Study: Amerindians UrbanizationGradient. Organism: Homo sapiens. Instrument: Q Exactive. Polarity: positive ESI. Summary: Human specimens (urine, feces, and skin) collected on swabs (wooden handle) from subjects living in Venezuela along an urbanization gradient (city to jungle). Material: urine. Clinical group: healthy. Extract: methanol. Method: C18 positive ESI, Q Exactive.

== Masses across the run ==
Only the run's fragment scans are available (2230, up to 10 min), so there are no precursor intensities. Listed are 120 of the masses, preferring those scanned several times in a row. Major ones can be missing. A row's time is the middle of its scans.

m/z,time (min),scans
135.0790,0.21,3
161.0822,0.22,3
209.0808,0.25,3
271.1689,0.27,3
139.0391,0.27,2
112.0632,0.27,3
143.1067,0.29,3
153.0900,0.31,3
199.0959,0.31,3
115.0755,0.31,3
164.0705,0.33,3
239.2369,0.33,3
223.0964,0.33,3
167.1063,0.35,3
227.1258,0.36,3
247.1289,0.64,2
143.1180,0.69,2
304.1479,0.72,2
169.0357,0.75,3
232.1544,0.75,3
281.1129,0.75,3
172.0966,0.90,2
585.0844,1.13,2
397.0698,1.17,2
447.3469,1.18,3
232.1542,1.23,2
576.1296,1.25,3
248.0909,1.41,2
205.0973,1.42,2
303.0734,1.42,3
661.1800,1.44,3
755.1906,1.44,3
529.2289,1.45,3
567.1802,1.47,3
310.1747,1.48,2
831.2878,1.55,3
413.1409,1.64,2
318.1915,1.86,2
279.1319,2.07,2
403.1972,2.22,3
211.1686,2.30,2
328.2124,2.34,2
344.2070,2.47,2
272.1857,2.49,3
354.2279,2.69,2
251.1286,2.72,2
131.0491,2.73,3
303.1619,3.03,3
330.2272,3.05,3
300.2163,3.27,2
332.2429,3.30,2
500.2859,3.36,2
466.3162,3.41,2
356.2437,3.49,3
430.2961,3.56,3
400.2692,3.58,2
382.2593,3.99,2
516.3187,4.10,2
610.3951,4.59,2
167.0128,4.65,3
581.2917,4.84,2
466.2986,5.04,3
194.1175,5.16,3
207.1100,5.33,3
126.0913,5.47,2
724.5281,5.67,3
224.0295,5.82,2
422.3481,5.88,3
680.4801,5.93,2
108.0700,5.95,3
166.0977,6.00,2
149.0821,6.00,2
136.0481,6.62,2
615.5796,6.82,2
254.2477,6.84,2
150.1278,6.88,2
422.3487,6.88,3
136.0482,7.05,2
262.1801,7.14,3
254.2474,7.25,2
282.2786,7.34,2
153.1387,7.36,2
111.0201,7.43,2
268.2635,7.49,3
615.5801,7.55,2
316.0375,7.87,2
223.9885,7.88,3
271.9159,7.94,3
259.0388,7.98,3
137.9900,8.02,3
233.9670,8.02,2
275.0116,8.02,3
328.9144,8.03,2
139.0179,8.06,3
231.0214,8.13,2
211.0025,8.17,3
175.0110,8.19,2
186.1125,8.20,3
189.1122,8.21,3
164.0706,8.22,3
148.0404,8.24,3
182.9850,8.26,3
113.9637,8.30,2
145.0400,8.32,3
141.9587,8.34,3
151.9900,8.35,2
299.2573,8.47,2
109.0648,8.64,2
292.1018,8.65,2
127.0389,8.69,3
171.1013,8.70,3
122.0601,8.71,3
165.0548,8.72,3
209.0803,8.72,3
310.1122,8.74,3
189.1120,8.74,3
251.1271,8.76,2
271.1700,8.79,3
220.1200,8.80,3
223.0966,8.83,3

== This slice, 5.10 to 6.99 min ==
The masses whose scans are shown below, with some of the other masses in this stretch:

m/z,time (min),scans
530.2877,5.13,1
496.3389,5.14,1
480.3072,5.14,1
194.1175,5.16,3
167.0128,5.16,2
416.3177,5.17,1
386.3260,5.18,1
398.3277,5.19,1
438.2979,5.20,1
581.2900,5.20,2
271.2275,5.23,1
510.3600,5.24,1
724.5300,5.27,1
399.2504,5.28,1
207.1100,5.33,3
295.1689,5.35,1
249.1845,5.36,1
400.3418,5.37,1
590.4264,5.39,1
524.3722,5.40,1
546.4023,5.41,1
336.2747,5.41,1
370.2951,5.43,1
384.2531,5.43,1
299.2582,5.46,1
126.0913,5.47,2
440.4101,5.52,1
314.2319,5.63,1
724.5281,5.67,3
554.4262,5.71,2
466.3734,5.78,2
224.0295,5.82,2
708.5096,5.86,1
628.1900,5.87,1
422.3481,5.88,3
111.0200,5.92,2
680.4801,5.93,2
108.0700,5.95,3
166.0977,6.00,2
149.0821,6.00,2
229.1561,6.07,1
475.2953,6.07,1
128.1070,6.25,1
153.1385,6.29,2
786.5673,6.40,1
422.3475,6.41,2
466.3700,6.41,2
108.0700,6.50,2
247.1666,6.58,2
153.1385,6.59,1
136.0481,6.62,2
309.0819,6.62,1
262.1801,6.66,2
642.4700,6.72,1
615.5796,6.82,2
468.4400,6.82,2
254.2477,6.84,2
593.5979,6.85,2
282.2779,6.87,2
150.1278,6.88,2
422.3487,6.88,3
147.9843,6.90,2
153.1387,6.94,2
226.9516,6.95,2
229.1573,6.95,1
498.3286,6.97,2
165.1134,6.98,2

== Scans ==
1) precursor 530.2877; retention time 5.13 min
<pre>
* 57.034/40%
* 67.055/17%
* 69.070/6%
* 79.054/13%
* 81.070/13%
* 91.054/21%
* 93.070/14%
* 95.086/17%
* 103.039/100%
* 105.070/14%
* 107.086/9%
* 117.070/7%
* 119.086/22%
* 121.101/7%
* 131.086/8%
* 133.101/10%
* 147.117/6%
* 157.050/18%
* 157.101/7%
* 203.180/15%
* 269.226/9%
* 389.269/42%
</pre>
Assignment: Ion formula C26H45NO8P+; adduct and structure open. (p = 0.92) Likely class: Glycerophospholipids.

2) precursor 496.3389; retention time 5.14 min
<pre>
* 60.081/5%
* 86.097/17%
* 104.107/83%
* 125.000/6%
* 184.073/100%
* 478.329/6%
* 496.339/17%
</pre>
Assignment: LPC 16:0, C24H50NO7P, [M+H]+; lysophosphatidylcholine by its class-specific fragments.

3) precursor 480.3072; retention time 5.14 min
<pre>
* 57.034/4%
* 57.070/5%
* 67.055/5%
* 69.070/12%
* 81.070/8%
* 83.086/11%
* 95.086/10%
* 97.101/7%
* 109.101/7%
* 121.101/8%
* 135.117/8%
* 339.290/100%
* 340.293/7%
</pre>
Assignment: [M+H]+ of LPE 18:1, C23H46NO7P (rule-based lipid annotation). Double-bond position and branching are not determined.

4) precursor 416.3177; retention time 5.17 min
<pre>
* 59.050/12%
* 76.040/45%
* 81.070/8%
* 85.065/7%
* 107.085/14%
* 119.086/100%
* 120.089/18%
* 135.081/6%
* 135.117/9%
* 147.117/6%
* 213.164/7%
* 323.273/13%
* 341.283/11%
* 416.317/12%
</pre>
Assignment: Ion formula C26H42NO3+; adduct and structure open. (p = 1.00) Likely class: Steroids and steroid derivatives.

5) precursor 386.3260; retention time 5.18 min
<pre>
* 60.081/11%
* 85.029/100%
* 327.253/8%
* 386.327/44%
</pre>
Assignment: Lipid: CAR 15:0 (C22H43NO4, [M+H]+).

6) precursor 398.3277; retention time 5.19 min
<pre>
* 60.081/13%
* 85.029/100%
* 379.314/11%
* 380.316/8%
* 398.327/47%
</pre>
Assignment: Level 3: CAR 16:1 | C23H43NO4 | [M+H]+.

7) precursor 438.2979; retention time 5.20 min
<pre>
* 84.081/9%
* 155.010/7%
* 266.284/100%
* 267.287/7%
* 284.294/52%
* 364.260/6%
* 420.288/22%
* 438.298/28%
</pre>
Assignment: C21H44NO6P, seen as [M+H]+: LPE O-16:1.

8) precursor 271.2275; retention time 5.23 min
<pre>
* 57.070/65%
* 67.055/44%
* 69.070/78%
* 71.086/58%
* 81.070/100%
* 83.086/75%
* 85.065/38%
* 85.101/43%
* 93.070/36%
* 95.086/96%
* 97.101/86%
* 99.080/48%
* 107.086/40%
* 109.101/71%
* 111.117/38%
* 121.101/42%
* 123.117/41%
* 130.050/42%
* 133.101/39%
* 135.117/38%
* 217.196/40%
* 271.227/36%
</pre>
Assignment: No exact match. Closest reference: 8-hydroxy-8-(3-octyloxiran-2-yl)octanoic acid, CCCCCCCCC1OC1C(O)CCCCCCC(=O)O ([M+H-H2O]+ 297.2424), shifted by -26.0157 (-C2H2). That gives C16H31O3+. The scaffold is a hypothesis.

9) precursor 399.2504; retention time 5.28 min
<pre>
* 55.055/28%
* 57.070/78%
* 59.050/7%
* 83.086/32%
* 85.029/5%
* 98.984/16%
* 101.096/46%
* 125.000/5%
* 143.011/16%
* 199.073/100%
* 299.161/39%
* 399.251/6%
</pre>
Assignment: C18H39O7P, seen as [M+H]+; assigned to Tri(butoxyethyl)phosphate, CCCCOCCOP(=O)(OCCOCCCC)OCCOCCCC. (p = 0.97). Likely class: Organic phosphoric acids and derivatives.
Structure candidates for C18H39O7P [M+H]+, most likely first: Tri(butoxyethyl)phosphate, CCCCOCCOP(=O)(OCCOCCCC)OCCOCCCC 97% | something else 3%

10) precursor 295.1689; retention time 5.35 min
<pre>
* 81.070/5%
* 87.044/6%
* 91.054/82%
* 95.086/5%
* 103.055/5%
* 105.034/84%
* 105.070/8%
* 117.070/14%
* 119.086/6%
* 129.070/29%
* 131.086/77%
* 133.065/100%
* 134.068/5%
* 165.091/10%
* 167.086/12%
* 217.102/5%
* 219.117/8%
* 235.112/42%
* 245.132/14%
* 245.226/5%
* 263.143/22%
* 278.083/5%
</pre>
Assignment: Likely formula C20H22O2 ([M+H]+, ion C20H23O2+). (p = 0.92)

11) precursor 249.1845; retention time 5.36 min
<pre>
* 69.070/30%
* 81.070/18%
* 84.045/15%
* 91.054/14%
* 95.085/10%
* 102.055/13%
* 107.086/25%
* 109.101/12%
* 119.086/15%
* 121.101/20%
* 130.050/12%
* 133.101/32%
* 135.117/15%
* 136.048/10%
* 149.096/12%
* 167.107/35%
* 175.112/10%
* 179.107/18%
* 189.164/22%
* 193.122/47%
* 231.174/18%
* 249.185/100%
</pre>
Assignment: Ion formula C16H25O2+; adduct and structure open. (p = 1.00)

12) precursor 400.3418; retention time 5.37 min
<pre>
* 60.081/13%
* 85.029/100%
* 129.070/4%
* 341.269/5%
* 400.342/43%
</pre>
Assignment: Ion formula C23H46NO4+; adduct and structure open. (p = 1.00) Likely class: Fatty Acyls.

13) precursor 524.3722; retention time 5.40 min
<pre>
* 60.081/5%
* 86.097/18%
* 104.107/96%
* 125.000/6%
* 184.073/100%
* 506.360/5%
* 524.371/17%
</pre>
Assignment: lysophosphatidylcholine; LPC 18:0; C26H54NO7P; [M+H]+.

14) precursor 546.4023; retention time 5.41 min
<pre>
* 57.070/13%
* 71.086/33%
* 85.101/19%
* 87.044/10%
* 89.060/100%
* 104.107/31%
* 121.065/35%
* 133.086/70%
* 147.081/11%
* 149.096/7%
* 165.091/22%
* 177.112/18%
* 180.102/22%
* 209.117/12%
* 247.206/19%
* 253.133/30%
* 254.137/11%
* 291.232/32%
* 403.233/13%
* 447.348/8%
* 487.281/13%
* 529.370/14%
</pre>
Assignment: Ion formula C29H56NO8+; adduct and structure open. (p = 1.00)

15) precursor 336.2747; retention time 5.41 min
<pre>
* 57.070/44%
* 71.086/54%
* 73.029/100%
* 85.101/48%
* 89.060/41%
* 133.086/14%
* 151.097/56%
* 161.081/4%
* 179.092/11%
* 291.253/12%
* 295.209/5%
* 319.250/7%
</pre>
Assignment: Likely formula C17H34O5 ([M+NH4]+, ion C17H38NO5+). (p = 0.99).
Structure candidates for C17H34O5 [M+NH4]+, most likely first: CCCCCCCCCCOCCOCCOCCOC=O (in silico) 19% | something else 81%

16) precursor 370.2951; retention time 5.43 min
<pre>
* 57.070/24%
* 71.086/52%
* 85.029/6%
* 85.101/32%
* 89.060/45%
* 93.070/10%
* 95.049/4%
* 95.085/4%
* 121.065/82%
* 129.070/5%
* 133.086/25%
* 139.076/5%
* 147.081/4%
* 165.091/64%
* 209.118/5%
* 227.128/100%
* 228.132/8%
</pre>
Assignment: Likely formula C21H36O4 ([M+NH4]+, ion C21H40NO4+). (p = 0.97) Likely class: Phenol ethers.

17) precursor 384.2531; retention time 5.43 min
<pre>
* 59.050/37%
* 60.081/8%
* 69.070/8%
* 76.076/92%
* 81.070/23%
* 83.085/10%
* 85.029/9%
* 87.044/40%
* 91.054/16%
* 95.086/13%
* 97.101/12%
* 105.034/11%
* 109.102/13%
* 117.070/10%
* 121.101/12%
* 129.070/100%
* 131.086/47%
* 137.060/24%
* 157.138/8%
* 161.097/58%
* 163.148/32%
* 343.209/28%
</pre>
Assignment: Ion formula C24H34NO3+; adduct and structure open. (p = 0.93)

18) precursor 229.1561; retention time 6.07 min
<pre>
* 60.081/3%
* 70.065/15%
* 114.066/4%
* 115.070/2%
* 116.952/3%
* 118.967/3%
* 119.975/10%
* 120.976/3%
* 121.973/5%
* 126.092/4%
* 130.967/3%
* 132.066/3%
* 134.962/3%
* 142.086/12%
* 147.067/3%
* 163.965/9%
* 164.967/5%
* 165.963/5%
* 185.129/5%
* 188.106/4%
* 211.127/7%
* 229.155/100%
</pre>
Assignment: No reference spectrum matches. No confident formula. Small ions: 142.086 C7H12NO2+, 132.066 C5H10NO3+, 126.092 C7H12NO+, 70.065 C4H8N+, 60.081 C3H10N+.

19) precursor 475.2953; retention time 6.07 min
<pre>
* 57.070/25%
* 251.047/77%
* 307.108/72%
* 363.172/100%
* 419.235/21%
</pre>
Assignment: [M+H]+ of C28H43O4P; best candidate, uncertain: bis(2,4-ditert-butylphenyl) hydrogen phosphate, CC(C)(C)c1ccc(OP(=O)(O)Oc2ccc(C(C)(C)C)cc2C(C)(C)C)c(C(C)(C)C)c1. (p = 0.58).
Structure candidates for C28H43O4P [M+H]+, most likely first: bis(2,4-ditert-butylphenyl) hydrogen phosphate, CC(C)(C)c1ccc(OP(=O)(O)Oc2ccc(C(C)(C)C)cc2C(C)(C)C)c(C(C)(C)C)c1 58% | something else 42%

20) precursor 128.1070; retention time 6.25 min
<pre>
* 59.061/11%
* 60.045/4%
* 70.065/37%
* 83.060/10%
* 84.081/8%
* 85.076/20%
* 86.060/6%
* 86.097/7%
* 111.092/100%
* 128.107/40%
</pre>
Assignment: Likely formula C7H13NO ([M+H]+, ion C7H14NO+). Much of the strong signal is not assigned to this ion.

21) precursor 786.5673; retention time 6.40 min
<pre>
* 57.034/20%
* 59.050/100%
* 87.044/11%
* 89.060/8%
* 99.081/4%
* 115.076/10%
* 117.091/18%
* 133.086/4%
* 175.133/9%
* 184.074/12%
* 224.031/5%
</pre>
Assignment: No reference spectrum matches. No confident formula. Small ions: 117.091 C6H13O2+, 115.076 C6H11O2+, 87.044 C4H7O2+, 59.050 C3H7O+, 57.034 C3H5O+.

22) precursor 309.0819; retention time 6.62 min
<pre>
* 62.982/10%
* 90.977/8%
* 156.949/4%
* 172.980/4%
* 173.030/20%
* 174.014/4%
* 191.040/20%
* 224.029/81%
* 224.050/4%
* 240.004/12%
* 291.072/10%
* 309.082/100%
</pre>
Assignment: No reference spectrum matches. Tentative formulas, best first: C15H18ClN2OS+ 0.52. The first would be C15H17ClN2OS as [M+H]+. Precursor loses H2O to 291.072.

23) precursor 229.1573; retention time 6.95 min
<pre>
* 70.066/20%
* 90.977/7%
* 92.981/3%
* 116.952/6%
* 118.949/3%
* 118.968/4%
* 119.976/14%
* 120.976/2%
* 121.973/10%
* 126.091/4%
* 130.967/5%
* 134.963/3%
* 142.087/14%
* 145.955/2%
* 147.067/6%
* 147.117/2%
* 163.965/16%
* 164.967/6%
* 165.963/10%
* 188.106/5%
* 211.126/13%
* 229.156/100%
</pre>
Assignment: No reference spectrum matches. No confident formula. Small ions: 147.117 C11H15+.

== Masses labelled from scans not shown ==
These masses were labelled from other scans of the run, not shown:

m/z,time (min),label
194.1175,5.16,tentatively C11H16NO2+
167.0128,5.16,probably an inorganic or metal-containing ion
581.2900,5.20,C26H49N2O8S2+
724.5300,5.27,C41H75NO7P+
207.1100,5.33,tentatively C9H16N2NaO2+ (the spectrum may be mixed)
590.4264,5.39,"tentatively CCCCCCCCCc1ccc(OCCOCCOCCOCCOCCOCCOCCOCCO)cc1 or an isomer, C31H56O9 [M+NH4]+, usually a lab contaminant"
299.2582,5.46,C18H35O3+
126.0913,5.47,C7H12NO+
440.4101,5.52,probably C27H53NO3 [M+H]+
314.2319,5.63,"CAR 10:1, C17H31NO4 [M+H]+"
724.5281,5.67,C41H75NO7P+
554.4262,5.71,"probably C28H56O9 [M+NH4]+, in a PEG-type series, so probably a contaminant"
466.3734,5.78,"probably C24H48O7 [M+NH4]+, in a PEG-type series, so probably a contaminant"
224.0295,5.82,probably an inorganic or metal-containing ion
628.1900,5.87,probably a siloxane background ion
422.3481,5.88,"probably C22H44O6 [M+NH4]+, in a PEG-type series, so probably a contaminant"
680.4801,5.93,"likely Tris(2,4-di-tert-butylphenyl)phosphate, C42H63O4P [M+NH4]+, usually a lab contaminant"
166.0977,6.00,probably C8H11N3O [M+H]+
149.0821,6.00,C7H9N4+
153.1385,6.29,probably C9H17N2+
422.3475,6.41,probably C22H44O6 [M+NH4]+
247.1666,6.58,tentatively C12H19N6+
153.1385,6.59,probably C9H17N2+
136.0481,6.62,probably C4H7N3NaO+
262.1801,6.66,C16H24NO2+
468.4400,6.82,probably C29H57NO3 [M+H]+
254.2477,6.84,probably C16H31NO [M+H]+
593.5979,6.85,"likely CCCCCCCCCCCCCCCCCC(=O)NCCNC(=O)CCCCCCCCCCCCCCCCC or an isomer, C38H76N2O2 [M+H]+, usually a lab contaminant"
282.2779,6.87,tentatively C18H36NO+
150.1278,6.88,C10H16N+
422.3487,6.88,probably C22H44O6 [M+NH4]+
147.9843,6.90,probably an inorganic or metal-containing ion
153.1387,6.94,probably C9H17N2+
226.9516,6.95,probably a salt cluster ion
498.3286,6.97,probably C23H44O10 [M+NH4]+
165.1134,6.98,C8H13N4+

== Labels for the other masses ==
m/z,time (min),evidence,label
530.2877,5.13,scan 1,C26H45NO8P+
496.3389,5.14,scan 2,"LPC 16:0, C24H50NO7P [M+H]+"
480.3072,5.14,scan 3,"LPE 18:1, C23H46NO7P [M+H]+"
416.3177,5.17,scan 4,C26H42NO3+
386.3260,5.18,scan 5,"CAR 15:0, C22H43NO4 [M+H]+"
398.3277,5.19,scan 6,"CAR 16:1, C23H43NO4 [M+H]+"
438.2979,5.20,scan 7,"putatively LPE O-16:1, C21H44NO6P [M+H]+"
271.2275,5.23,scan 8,C16H31O3+
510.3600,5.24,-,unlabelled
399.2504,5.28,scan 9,"Tri(butoxyethyl)phosphate, C18H39O7P [M+H]+, usually a lab contaminant"
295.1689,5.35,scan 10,probably C20H22O2 [M+H]+
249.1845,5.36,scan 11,C16H25O2+
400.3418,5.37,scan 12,C23H46NO4+
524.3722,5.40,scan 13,"LPC 18:0, C26H54NO7P [M+H]+"
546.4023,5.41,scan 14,C29H56NO8+
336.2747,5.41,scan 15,probably C17H34O5 [M+NH4]+
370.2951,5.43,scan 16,probably C21H36O4 [M+NH4]+
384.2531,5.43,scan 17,C24H34NO3+
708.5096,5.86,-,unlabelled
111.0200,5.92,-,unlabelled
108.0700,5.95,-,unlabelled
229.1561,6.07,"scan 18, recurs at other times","unlabelled (perhaps background, or a peak's tail)"
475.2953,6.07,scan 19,"tentatively bis(2,4-ditert-butylphenyl) hydrogen phosphate, C28H43O4P [M+H]+, usually a lab contaminant"
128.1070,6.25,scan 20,probably C7H13NO [M+H]+ (the spectrum may be mixed)
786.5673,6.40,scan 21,unlabelled
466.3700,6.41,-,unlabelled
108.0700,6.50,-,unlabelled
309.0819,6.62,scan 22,unlabelled
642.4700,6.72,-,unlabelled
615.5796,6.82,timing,"probably [M+Na]+ of the molecule that gives 593.5979 (C38H76N2O2), usually a lab contaminant"
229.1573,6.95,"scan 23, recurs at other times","unlabelled (perhaps background, or a peak's tail)"

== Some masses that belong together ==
- At 6.85 min, 2 masses probably come from one molecule, likely CCCCCCCCCCCCCCCCCC(=O)NCCNC(=O)CCCCCCCCCCCCCCCCC or an isomer (C38H76N2O2), usually a lab contaminant: 593.5979 [M+H]+ and 615.5796 [M+Na]+.